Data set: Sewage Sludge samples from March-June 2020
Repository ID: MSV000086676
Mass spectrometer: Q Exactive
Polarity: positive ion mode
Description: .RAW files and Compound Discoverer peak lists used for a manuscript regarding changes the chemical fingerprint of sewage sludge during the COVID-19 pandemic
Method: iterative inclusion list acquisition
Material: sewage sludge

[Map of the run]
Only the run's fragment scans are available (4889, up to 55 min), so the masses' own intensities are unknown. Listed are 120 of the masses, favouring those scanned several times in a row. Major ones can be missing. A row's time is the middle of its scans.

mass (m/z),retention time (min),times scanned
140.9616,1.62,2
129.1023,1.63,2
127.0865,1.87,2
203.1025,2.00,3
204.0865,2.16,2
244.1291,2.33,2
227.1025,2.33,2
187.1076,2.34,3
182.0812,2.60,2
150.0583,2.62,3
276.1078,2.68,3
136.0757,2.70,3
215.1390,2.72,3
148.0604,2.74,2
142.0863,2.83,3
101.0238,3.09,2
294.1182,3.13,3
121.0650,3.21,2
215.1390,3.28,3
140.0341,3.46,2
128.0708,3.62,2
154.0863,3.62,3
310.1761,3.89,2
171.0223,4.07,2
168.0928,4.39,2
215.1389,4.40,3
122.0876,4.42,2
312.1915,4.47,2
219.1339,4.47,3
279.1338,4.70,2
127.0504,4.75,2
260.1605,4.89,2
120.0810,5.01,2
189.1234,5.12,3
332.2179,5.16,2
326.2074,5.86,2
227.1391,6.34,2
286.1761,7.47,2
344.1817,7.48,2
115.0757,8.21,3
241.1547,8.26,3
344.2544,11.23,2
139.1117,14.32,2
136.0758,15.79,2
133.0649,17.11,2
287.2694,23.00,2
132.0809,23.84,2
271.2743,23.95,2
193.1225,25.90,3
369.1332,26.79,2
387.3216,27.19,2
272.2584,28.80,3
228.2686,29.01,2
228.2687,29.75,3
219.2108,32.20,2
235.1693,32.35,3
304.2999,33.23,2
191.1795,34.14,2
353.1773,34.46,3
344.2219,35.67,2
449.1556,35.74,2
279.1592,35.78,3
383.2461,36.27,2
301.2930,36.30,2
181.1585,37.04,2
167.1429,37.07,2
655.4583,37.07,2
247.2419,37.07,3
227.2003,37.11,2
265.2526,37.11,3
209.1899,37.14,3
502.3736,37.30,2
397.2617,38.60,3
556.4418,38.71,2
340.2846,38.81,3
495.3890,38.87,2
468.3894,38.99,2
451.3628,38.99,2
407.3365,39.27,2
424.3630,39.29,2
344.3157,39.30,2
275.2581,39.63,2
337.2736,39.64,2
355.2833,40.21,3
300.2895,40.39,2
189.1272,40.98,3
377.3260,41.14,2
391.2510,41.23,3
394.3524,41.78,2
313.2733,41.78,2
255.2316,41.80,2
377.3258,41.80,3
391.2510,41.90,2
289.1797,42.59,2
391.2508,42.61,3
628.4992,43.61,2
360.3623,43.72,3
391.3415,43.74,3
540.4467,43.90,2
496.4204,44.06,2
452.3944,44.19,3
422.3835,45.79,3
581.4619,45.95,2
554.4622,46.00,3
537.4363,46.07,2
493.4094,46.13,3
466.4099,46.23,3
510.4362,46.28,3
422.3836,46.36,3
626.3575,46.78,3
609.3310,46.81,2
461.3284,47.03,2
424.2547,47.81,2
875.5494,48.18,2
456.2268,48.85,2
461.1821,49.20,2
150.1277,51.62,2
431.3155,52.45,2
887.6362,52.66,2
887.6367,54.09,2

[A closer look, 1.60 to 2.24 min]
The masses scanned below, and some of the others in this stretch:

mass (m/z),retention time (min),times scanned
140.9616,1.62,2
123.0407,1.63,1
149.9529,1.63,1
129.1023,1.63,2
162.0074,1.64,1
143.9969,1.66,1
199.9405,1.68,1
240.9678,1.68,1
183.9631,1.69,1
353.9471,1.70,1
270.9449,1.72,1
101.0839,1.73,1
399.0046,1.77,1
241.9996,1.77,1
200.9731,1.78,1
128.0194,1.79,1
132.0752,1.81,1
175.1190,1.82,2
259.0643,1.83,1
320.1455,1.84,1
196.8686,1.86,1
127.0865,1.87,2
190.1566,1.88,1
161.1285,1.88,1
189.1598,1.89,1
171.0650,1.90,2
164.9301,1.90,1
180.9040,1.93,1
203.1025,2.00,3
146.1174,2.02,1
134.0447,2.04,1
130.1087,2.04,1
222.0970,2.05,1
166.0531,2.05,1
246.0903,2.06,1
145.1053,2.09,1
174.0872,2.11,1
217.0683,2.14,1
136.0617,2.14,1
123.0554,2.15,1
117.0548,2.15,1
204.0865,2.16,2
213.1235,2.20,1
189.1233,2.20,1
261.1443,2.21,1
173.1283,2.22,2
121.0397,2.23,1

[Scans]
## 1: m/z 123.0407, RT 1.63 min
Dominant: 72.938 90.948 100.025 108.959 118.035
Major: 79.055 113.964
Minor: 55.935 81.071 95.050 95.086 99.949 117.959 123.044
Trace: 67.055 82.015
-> Formula: undetermined. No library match.

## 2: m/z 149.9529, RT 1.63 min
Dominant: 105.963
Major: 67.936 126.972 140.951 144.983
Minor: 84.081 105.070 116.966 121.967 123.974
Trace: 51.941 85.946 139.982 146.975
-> Likely inorganic or metal-containing ion.

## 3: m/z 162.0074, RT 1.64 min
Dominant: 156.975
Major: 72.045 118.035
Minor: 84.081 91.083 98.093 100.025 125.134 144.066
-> Formula: undetermined. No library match.

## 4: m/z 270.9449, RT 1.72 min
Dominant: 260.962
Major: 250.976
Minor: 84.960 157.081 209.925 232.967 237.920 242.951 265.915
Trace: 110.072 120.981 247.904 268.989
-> Likely inorganic or metal-containing ion.

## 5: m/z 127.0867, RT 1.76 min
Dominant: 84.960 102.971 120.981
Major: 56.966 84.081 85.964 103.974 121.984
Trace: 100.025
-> Best ion formula, uncertain: C6H11N2O+. Some main peaks are unassigned, so the spectrum may be mixed.

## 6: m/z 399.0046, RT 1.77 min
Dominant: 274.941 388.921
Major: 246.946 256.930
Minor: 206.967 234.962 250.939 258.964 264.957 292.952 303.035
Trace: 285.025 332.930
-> Likely inorganic or metal-containing ion.

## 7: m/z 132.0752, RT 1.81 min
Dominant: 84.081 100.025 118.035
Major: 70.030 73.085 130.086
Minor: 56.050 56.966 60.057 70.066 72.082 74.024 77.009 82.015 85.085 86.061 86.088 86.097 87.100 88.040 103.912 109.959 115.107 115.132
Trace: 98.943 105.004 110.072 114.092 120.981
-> Formula: undetermined. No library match.

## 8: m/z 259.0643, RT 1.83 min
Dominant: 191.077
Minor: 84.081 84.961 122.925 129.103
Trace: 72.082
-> Formula: undetermined. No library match.

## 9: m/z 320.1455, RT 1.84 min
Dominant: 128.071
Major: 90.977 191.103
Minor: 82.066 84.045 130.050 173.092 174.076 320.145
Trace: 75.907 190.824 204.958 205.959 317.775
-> [M+H]+ of C12H21N3O7; best candidate, uncertain: gamma-glutamyl-meso-diaminopimelic acid, NC(CCCC(NC(=O)CCC(N)C(=O)O)C(=O)O)C(=O)O. Likely class: Carboxylic acids and derivatives.
Assigned peaks:
- 320.145 C12H22N3O7+ (precursor)
- 191.103 C7H15N2O4+ loss of C5H7NO3
- 174.076 C7H12NO4+ loss of C5H10N2O3
- 173.092 C7H13N2O3+ loss of C5H9NO4
- 130.050 C5H8NO3+ loss of C7H14N2O4
- 128.071 C6H10NO2+ loss of C6H12N2O5
- 84.045 C4H6NO+
- 82.066 C5H8N+
Possible structures for C12H21N3O7 [M+H]+ (probability):
- gamma-glutamyl-meso-diaminopimelic acid, NC(CCCC(NC(=O)CCC(N)C(=O)O)C(=O)O)C(=O)O (0.66)
- NC(CCCC(N)C(=O)OC(=O)C(N)CCC(=O)O)C(=O)O (0.04)
- other (0.30)

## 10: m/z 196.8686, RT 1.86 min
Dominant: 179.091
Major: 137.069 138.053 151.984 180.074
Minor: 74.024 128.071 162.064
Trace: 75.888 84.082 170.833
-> Formula: undetermined. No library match.

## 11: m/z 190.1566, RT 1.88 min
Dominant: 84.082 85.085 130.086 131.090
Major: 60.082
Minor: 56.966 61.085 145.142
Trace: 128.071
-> Small ions: 130.086 C6H12NO2+, 84.082 C5H10N+. Often a marker: 84.082 (lysine or pipecolate immonium); isomers are possible. Formula: undetermined. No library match.

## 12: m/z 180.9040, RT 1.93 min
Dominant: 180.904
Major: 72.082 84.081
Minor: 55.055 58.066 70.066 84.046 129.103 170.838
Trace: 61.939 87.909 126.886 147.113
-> Formula: undetermined. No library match.

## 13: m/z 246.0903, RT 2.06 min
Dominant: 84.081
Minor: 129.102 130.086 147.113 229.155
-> Small ions: 129.102 C6H13N2O+, 84.081 C5H10N+. Often a marker: 84.081 (lysine or pipecolate immonium); isomers are possible. Candidate ion formulas, none certain: C9H16N3O3S+, score 0.38. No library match.

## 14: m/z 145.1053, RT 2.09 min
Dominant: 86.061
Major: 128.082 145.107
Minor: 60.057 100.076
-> Best ion formula, uncertain: C7H14NO2+. The selected precursor is its M+1 isotope peak.

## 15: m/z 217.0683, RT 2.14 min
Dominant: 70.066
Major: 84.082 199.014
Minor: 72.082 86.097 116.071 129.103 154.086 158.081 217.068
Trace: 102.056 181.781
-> Formula: undetermined. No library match.

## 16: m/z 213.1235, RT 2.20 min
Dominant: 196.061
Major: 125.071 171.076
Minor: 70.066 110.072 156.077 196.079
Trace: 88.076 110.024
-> Best ion formula, uncertain: C10H17N2O3+. Another ion of the same compound would help confirm this. Some main peaks are unassigned, so the spectrum may be mixed.

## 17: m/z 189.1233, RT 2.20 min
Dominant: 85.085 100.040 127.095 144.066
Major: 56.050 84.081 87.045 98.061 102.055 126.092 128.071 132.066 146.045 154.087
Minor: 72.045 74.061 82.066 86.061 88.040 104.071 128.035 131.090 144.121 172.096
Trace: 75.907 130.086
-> Composition C8H17N2O3+; not identified further.
Assigned peaks:
- 154.087 C8H12NO2+ loss of H2O + NH3
- 144.066 C6H10NO3+ loss of C2H7N
- 132.066 C5H10NO3+ loss of C3H7N
- 128.071 C6H10NO2+ loss of C2H7NO
- 126.092 C7H12NO+ loss of CH5NO2
- 104.071 C4H10NO2+ loss of C4H7NO
- 102.055 C4H8NO2+ loss of C4H9NO
- 100.040 C4H6NO2+ loss of C4H11NO
- 98.061 C5H8NO+ loss of C3H9NO2
- 88.040 C3H6NO2+ loss of C5H11NO
- 87.045 C4H7O2+ loss of C4H10N2O
- 86.061 C4H8NO+ loss of C4H9NO2
- 84.081 C5H10N+ loss of C3H7NO3
- 82.066 C5H8N+ loss of C3H9NO3
- 74.061 C3H8NO+ loss of C5H9NO2
- 72.045 C3H6NO+ loss of C5H11NO2
- 56.050 C3H6N+ loss of C5H11NO3

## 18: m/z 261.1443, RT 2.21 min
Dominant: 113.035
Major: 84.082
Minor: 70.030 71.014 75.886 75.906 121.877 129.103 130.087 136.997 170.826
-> Ion C11H21N2O5+, likely [M+H]+ of C11H20N2O5; structure open.
Assigned peaks:
- 130.087 C6H12NO2+ loss of C5H9NO3
- 129.103 C6H13N2O+ loss of C5H8O4
- 113.035 C4H5N2O2+ loss of C7H16O3
- 84.082 C5H10N+ loss of C6H11NO5
- 71.014 C3H3O2+ loss of C8H18N2O3
- 70.030 C3H4NO+ loss of C8H17NO4
Possible structures for C11H20N2O5 [M+H]+ (probability):
- 6-amino-2-(4-carboxybutanoylamino)hexanoic acid, NCCCCC(NC(=O)CCCC(=O)O)C(=O)O (0.36)
- other (0.64)

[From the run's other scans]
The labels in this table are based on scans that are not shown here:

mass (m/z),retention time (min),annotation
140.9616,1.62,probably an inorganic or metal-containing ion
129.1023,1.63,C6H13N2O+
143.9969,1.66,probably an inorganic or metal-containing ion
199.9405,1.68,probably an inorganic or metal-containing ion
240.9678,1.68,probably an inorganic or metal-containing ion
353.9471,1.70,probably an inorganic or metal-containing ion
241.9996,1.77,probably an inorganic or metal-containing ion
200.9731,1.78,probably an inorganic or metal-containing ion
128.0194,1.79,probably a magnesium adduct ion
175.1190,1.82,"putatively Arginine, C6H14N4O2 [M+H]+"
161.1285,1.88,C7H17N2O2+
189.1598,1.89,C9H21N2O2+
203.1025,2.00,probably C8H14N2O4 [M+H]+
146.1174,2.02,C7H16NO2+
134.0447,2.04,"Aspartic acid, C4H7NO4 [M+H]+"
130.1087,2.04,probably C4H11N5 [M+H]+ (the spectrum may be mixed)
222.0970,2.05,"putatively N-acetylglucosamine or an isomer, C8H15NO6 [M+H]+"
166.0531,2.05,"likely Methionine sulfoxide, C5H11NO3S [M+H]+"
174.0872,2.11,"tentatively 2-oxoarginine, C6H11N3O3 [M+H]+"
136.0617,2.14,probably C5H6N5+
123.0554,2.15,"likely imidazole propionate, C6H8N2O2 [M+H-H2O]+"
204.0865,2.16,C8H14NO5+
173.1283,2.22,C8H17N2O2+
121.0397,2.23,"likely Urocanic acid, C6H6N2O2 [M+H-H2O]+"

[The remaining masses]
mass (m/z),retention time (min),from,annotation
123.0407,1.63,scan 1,unassigned
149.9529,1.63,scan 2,probably an inorganic or metal-containing ion
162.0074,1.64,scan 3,unassigned
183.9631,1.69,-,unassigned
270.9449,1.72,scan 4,probably an inorganic or metal-containing ion
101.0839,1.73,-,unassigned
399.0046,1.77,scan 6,probably an inorganic or metal-containing ion
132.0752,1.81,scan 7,unassigned
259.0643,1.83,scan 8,unassigned
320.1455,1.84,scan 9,"tentatively gamma-glutamyl-meso-diaminopimelic acid, C12H21N3O7 [M+H]+"
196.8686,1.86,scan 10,unassigned
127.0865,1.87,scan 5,tentatively C6H11N2O+ (the spectrum may be mixed)
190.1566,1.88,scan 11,unassigned
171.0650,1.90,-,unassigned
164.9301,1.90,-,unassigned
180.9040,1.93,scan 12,unassigned
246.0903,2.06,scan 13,unassigned
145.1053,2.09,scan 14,perhaps an isotope peak of C7H14NO2+
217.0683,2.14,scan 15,unassigned
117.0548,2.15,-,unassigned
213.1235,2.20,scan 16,tentatively C10H17N2O3+ (the spectrum may be mixed)
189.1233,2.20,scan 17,C8H17N2O3+
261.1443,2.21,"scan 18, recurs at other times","probably C11H20N2O5 [M+H]+ (perhaps background, or a peak's tail)"